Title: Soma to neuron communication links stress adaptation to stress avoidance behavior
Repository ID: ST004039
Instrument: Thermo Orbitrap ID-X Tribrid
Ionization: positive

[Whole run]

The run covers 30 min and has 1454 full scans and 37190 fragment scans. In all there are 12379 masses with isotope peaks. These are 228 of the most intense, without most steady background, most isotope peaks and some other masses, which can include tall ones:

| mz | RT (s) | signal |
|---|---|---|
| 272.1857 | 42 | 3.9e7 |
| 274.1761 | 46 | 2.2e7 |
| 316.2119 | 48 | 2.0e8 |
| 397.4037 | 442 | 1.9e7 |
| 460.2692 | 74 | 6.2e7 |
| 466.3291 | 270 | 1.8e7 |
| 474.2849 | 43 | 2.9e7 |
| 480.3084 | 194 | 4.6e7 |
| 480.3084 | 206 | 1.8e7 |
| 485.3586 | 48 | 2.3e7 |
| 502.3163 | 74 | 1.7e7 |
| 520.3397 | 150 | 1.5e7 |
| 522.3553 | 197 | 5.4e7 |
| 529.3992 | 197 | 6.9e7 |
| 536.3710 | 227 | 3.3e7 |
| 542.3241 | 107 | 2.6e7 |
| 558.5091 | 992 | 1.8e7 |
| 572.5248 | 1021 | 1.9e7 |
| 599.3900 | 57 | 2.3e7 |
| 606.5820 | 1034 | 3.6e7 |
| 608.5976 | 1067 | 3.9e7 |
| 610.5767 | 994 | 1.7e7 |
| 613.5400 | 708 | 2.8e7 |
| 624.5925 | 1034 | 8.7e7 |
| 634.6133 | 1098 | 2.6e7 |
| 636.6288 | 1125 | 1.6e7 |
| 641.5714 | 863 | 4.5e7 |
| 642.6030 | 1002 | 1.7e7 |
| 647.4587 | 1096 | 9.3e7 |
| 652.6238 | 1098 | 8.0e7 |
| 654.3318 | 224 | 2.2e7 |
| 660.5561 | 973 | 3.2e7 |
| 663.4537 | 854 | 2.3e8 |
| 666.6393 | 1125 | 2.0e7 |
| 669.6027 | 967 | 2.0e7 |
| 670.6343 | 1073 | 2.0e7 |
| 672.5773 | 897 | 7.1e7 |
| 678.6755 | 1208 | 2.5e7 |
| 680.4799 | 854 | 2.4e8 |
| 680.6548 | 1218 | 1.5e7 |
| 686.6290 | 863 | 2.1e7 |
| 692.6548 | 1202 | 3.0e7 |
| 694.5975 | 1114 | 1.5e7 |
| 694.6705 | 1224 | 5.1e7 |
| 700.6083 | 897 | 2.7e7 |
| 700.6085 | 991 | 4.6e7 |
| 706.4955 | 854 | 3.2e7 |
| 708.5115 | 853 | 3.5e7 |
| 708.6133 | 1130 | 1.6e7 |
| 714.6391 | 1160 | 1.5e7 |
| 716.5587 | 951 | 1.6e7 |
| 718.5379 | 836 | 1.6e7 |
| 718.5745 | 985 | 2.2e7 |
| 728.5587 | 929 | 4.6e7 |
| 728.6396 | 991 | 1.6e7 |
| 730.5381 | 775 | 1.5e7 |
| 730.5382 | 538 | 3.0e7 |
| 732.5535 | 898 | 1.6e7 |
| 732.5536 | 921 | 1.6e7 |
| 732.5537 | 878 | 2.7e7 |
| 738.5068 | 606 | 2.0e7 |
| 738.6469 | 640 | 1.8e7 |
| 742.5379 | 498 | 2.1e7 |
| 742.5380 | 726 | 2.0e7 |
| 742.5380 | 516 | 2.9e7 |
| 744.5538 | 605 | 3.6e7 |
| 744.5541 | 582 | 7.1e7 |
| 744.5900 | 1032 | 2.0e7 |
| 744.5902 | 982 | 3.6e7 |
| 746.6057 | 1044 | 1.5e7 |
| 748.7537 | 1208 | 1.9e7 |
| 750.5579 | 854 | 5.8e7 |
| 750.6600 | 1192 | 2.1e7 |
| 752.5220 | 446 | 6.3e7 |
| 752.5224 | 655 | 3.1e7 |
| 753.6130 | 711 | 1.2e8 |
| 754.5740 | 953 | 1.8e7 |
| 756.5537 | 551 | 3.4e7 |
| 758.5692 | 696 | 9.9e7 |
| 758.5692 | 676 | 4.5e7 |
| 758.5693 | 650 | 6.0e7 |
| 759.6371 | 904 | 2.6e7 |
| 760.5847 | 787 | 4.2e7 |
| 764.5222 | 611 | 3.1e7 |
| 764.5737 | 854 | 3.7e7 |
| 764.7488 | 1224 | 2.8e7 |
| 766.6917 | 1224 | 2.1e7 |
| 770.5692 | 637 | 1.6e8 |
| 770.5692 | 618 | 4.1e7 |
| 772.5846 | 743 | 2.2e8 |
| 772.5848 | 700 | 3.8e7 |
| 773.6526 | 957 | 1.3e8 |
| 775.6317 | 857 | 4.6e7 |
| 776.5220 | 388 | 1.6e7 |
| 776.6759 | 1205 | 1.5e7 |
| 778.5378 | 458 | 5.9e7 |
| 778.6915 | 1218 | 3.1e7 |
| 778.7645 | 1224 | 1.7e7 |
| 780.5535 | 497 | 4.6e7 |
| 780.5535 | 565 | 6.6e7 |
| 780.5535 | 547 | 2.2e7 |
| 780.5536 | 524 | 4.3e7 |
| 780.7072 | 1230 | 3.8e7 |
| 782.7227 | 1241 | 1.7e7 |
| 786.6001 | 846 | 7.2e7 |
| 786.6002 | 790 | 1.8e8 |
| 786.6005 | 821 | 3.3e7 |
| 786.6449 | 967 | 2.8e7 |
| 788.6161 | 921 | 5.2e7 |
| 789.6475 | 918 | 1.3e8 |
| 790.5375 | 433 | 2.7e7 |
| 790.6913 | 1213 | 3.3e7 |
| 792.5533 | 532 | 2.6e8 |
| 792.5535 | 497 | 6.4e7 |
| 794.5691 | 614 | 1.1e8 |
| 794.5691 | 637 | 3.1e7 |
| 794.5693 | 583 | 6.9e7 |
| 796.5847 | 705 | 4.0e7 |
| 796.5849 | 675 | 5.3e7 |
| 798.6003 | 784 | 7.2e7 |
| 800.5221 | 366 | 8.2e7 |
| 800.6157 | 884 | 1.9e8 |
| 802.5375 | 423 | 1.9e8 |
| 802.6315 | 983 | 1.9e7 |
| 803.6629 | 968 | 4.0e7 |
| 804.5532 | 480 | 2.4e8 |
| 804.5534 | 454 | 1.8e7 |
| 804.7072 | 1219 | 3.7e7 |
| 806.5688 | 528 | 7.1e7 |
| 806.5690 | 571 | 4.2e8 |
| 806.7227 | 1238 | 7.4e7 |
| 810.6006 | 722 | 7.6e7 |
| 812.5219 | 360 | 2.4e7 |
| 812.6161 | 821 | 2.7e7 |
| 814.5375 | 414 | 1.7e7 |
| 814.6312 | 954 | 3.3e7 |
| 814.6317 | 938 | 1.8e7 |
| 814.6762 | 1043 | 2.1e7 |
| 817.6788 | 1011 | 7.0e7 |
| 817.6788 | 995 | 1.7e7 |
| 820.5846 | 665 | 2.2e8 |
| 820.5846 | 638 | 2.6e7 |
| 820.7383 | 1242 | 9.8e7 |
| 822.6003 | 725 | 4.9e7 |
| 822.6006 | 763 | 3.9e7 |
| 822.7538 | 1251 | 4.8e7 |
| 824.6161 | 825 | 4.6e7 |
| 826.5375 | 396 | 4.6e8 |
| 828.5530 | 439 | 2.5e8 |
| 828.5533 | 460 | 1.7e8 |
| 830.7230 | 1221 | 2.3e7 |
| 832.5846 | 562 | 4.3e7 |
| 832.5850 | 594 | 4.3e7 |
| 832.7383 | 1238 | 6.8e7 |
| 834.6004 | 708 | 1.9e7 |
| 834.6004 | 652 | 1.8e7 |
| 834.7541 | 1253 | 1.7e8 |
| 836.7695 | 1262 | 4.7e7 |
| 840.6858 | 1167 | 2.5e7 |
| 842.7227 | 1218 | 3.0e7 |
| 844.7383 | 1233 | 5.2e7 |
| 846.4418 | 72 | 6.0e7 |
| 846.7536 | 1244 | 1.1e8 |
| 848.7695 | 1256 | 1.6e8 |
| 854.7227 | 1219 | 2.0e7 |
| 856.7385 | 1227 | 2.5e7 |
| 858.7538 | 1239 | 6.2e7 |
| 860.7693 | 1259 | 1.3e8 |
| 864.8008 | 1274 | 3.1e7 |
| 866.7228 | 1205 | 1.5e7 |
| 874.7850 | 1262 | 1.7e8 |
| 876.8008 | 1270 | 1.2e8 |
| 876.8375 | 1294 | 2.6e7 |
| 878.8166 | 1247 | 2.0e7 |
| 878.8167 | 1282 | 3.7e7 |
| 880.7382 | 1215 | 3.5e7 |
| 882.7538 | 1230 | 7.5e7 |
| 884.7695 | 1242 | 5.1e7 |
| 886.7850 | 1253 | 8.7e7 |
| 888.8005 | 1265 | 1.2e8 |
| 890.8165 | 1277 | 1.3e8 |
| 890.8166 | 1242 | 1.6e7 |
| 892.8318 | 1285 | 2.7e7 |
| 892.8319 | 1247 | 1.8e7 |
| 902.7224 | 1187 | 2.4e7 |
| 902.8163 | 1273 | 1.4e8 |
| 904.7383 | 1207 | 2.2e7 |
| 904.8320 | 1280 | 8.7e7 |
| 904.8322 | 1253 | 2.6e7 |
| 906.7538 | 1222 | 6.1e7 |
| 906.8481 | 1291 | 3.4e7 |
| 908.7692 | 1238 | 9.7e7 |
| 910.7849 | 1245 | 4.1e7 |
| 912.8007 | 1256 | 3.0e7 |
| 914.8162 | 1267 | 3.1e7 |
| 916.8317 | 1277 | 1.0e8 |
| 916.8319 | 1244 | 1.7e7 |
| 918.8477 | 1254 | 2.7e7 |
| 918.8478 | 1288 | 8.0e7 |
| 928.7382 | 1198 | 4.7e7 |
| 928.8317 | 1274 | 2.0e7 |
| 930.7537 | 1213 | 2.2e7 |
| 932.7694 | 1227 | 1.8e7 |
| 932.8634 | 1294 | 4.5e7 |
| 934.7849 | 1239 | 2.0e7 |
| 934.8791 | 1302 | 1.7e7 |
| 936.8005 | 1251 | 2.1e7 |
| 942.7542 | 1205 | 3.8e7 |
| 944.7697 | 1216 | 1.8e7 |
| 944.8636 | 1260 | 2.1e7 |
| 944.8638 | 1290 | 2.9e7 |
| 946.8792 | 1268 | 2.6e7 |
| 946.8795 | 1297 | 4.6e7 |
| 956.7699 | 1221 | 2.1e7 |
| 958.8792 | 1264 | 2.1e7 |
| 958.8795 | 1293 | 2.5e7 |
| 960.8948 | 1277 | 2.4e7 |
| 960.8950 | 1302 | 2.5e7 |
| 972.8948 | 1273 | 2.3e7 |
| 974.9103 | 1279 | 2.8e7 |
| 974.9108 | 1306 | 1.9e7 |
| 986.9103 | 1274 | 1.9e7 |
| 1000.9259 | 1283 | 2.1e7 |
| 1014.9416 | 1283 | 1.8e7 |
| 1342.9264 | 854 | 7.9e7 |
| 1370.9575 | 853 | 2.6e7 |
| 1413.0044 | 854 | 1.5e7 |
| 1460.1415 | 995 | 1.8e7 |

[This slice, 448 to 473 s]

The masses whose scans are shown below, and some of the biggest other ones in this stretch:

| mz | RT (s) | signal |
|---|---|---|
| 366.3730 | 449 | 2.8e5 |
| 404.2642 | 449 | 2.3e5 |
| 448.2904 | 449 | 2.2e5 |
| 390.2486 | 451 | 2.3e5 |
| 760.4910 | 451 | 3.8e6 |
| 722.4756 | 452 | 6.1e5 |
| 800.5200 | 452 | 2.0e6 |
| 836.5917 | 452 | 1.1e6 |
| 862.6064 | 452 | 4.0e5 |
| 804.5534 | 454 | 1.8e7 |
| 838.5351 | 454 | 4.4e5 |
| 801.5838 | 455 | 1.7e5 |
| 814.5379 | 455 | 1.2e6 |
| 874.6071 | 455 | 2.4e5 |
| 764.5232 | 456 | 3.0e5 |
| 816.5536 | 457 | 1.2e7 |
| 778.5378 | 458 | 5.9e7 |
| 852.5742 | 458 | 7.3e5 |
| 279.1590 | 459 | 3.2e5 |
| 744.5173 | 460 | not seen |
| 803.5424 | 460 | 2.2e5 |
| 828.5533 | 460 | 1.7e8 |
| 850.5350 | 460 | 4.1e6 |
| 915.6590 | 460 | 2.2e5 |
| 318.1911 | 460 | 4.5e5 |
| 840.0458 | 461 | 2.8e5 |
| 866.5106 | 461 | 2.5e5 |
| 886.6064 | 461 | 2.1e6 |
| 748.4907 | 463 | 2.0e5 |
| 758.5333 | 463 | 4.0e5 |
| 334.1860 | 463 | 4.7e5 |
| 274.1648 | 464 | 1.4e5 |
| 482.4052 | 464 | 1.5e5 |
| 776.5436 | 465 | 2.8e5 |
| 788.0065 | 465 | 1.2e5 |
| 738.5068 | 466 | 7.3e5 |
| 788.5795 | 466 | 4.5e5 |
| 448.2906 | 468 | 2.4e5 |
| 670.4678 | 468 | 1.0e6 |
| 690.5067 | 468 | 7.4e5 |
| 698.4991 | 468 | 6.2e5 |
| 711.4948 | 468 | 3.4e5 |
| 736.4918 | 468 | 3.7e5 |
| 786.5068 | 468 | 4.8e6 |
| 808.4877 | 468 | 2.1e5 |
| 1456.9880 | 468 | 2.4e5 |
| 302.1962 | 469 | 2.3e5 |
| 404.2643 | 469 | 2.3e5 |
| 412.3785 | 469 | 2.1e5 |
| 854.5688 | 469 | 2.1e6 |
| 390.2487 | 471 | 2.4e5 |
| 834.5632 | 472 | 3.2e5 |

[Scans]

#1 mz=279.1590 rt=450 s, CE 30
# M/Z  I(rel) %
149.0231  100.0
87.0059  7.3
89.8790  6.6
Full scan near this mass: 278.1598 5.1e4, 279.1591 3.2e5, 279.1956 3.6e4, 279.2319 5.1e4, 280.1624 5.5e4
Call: Ion formula probably C16H23O4+. Likely class: Benzene and substituted derivatives.
Annotated peaks: 149.0231: C8H5O3+
Possible structures for C16H22O4 [M+H]+ (probability): Diisobutyl phthalate, CC(C)COC(=O)c1ccccc1C(=O)OCC(C)C: 0.26; Dibutyl phthalate, CCCCOC(=O)c1ccccc1C(=O)OCCCC: 0.05; Octyl hydrogen phthalate, CCCCCCCCOC(=O)c1ccccc1C(=O)O: 0.04; none of these: 0.65

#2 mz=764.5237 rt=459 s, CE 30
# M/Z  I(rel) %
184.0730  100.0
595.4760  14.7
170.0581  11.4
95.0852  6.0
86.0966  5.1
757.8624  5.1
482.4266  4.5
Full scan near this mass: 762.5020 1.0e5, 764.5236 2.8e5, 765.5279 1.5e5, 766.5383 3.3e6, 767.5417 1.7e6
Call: Ion formula C43H75NO8P+; adduct and structure open.
Annotated peaks: 86.0966: C5H12N+; 95.0852: C7H11+; 170.0581: C4H13NO4P+; 184.0730: C5H15NO4P+

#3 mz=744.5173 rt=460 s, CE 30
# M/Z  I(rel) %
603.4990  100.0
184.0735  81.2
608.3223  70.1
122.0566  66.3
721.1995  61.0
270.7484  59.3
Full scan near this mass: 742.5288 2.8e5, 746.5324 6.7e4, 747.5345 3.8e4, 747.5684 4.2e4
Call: Ion formula probably C40H75NO9P+.
Annotated peaks: 184.0735: C5H15NO4P+; 603.4990: C38H67O5+

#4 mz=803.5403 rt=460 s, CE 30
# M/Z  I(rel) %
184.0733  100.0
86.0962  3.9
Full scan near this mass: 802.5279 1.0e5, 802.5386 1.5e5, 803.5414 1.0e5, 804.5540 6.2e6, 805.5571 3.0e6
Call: Ion formula probably C44H78NNaO8P+. What was isolated is the M+1 isotope of that ion.

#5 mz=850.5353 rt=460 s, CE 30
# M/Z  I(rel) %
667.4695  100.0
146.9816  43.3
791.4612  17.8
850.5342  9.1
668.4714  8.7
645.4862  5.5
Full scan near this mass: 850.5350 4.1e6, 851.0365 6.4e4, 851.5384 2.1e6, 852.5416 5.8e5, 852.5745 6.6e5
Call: C48H78NNaO8P+; most likely C48H78NO8P as [M+Na]+. No structure assigned. Likely class: Glycerophospholipids.
Annotated peaks: 146.9816: C2H5NaO4P+; 645.4862: C43H65O4+; 791.4612: C45H69NaO8P+; 850.5342: C48H78NNaO8P+ precursor

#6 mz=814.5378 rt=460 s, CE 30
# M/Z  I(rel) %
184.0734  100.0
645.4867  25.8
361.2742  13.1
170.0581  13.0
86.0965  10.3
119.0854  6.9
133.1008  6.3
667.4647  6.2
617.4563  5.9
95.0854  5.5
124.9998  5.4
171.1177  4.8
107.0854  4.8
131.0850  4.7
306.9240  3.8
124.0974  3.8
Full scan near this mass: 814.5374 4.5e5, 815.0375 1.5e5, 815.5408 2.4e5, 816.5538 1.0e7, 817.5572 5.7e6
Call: Ion formula probably C47H77NO8P+.
Annotated peaks: 86.0965: C5H12N+; 95.0854: C7H11+; 107.0854: C8H11+; 119.0854: C9H11+; 124.9998: C2H6O4P+; 131.0850: C10H11+; 133.1008: C10H13+; 170.0581: C4H13NO4P+; 184.0734: C5H15NO4P+; 617.4563: C41H61O4+; 645.4867: C43H65O4+

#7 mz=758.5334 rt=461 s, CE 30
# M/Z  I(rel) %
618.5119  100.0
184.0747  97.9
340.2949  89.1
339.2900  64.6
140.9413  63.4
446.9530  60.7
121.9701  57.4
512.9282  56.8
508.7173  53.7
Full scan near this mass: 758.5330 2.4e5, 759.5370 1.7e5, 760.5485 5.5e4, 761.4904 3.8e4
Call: Ion formula probably C41H77NO9P+. A better scan would help confirm this.

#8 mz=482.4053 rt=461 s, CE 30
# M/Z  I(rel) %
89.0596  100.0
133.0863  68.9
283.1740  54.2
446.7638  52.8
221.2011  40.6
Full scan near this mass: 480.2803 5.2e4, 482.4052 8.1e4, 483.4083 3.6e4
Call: C25H56NO7+; most likely C25H52O7 as [M+NH4]+. No structure assigned. Likely class: Organooxygen compounds. A better scan would help confirm this.
Annotated peaks: 283.1740: C12H27O7+

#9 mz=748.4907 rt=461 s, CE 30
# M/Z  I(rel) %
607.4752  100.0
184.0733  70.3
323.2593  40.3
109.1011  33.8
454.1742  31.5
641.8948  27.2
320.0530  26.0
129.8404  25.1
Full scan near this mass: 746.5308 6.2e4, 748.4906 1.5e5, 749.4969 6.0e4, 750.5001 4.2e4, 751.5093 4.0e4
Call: Ion formula C42H71NO8P+; adduct and structure open. Likely class: Glycerophospholipids.
Annotated peaks: 109.1011: C8H13+; 184.0733: C5H15NO4P+; 320.0530: C11H15NO8P+; 323.2593: C23H33N+•; 454.1742: C22H31O8P+•

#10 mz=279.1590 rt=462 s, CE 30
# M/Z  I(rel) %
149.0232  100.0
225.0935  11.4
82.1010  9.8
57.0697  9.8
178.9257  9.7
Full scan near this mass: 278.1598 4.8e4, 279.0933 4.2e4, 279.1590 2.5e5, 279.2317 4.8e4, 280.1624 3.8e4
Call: C16H23O4+; most likely C16H22O4 as [M+H]+. No structure assigned. Likely class: Benzene and substituted derivatives.
Annotated peaks: 57.0697: C4H9+; 149.0232: C8H5O3+
Possible structures for C16H22O4 [M+H]+ (probability): Dibutyl phthalate, CCCCOC(=O)c1ccccc1C(=O)OCCCC: 0.26; Diisobutyl phthalate, CC(C)COC(=O)c1ccccc1C(=O)OCC(C)C: 0.19; Octyl hydrogen phthalate, CCCCCCCCOC(=O)c1ccccc1C(=O)O: 0.03; none of these: 0.52

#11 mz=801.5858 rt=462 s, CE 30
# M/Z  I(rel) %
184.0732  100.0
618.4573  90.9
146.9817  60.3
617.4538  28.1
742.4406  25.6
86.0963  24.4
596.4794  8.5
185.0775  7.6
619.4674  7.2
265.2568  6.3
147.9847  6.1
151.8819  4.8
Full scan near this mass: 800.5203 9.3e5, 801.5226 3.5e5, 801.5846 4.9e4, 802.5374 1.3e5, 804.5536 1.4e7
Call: Ion formula probably C44H83NO9P+. What was isolated is the M+1 isotope of that ion. The spectrum may be mixed.

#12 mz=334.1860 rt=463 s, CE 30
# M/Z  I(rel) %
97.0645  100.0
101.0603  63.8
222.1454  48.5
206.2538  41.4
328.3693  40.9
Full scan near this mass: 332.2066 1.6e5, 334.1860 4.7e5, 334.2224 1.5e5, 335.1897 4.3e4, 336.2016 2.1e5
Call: Ion formula probably C15H28NO7+. A better scan would help confirm this.
Annotated peaks: 97.0645: C6H9O+; 101.0603: C5H9O2+

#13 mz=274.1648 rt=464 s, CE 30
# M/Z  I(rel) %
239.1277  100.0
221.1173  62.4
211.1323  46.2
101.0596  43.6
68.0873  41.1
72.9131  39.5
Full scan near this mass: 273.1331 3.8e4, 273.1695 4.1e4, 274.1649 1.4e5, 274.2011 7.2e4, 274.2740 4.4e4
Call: Ion formula probably C13H24NO5+.
Annotated peaks: 101.0596: C5H9O2+; 211.1323: C12H19O3+; 221.1173: C13H17O3+; 239.1277: C13H19O4+

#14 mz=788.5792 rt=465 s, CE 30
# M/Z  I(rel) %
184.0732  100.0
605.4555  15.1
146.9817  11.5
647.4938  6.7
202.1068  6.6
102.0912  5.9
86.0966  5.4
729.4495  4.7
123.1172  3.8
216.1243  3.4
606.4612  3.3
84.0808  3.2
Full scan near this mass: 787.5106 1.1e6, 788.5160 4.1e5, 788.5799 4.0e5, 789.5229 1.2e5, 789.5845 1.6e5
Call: A weak lead: PS O-37:2, C43H82NO9P, [M+H]+. A better scan would help confirm this. The spectrum may be mixed.
Annotated peaks: 86.0966: C5H12N+; 102.0912: C5H12NO+; 184.0732: C5H15NO4P+; 202.1068: C9H16NO4+

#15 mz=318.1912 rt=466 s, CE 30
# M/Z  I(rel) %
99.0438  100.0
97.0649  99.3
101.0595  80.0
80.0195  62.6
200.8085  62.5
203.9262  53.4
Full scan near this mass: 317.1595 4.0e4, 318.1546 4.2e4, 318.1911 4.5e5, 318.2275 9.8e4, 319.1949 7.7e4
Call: Ion formula C15H28NO6+; adduct and structure open. A better scan would help confirm this.
Annotated peaks: 97.0649: C6H9O+; 99.0438: C5H7O2+; 101.0595: C5H9O2+

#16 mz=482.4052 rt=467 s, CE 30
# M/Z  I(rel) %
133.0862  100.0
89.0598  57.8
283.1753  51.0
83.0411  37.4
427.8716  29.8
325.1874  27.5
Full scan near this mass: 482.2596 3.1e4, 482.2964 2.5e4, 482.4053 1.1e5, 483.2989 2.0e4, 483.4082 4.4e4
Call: C25H56NO7+; most likely C25H52O7 as [M+NH4]+. No structure assigned. Likely class: Organooxygen compounds. A better scan would help confirm this.
Annotated peaks: 283.1753: C12H27O7+

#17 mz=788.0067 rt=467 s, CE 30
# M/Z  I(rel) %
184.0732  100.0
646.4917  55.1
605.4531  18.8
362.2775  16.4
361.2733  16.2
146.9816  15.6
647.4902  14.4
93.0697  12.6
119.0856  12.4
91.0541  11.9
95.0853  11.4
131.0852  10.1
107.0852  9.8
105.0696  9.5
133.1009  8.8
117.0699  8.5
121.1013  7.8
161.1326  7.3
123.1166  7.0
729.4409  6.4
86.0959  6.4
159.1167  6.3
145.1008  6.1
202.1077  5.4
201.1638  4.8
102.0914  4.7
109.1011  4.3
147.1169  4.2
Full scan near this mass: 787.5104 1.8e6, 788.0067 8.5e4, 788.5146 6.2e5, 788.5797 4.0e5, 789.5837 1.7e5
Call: Fragments with one fitting formula: 161.1326 C12H17+, 159.1167 C12H15+, 145.1008 C11H13+, 133.1009 C10H13+, 131.0852 C10H11+, 123.1166 C9H15+, 121.1013 C9H13+, 119.0856 C9H11+, 117.0699 C9H9+, 107.0852 C8H11+, 105.0696 C8H9+, 95.0853 C7H11+, 93.0697 C7H9+, 91.0541 C7H7+, 86.0959 C5H12N+. The spectrum may be mixed.

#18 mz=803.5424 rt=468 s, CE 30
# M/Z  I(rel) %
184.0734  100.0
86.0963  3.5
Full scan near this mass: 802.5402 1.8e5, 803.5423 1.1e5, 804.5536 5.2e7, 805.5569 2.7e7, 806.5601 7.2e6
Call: Probably PC 38:8, C46H76NO8P, as [M+H]+. What was isolated is the M+1 isotope of that ion.

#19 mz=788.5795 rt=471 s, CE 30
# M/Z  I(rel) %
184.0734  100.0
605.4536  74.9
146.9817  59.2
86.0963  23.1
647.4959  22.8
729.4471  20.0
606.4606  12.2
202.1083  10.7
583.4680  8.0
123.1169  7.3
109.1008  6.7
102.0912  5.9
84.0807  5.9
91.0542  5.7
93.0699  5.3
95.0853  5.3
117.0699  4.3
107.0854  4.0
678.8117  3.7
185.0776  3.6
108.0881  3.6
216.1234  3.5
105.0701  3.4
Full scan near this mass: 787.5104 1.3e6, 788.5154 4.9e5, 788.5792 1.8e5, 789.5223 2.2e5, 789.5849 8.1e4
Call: A weak lead: PS O-37:2, C43H82NO9P, [M+H]+. A better scan would help confirm this. The spectrum may be mixed.
Annotated peaks: 84.0807: C5H10N+; 86.0963: C5H12N+; 91.0542: C7H7+; 93.0699: C7H9+; 95.0853: C7H11+; 102.0912: C5H12NO+; 107.0854: C8H11+; 109.1008: C8H13+; 117.0699: C9H9+; 123.1169: C9H15+; 184.0734: C5H15NO4P+; 583.4680: C31H68O7P+; 605.4536: C33H66O7P+

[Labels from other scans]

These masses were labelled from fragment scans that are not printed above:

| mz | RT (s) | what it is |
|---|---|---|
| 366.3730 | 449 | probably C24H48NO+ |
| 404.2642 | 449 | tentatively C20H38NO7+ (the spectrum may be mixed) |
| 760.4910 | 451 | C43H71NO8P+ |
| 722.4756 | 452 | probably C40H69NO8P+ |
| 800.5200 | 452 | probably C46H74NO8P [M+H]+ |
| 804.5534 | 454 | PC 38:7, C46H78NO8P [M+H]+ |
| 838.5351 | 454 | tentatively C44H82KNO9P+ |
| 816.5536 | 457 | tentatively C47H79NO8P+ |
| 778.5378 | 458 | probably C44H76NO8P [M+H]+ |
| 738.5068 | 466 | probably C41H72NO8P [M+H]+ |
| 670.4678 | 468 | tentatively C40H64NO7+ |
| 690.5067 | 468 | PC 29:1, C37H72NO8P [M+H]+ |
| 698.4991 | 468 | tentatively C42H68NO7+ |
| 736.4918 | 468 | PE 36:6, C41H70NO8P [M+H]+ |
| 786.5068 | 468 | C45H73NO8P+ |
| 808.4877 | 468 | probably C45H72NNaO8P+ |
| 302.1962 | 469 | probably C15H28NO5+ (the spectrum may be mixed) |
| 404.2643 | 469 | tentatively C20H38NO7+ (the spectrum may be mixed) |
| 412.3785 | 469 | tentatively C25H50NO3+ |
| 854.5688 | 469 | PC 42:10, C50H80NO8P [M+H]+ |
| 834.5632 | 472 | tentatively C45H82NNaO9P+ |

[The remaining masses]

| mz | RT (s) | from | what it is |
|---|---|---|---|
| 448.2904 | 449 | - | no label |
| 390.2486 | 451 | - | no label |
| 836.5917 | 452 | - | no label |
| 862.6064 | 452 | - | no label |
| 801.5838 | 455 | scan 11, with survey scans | probably an isotope peak of 800.5803 |
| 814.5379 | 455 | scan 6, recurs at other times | tentatively C47H77NO8P+ (perhaps background, or a peak's tail) |
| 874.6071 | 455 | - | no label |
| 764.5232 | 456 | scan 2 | C43H75NO8P+ |
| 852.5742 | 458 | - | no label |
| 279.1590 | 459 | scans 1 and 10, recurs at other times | probably C16H22O4 [M+H]+ (perhaps background, or a peak's tail) |
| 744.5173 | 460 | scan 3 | tentatively C40H75NO9P+ (not in the survey scan, so doubtful) |
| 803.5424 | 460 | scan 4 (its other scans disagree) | perhaps an isotope peak of C44H78NNaO8P+ |
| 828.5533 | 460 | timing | probably [M+H]+ of the molecule that gives 850.5350 (C48H78NO8P) |
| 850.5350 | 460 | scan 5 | probably C48H78NO8P [M+Na]+ |
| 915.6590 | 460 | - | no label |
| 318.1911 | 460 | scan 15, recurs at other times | probably C15H28NO6+ (perhaps background, or a peak's tail) |
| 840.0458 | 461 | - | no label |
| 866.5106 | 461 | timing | probably [M+K]+ of the molecule that gives 850.5350 (C48H78NO8P) |
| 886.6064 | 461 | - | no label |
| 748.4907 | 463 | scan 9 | C42H71NO8P+ |
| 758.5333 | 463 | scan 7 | tentatively C41H77NO9P+ |
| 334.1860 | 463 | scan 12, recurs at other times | tentatively C15H28NO7+ (perhaps background, or a peak's tail) |
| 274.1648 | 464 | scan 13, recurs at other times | tentatively C13H24NO5+ (perhaps background, or a peak's tail) |
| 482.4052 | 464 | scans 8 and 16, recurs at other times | probably C25H52O7 [M+NH4]+ (perhaps background, or a peak's tail) |
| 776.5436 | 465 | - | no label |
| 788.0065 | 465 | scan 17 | no label |
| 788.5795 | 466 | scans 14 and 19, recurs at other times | tentatively PS O-37:2, C43H82NO9P [M+H]+ (the spectrum may be mixed) (perhaps background, or a peak's tail) |
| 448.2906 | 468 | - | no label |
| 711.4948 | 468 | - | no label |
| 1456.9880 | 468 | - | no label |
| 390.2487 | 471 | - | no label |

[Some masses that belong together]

- At 460 s, 3 masses probably come from one molecule, C48H78NO8P: 850.5350 [M+Na]+, 828.5533 [M+H]+ and 866.5106 [M+K]+.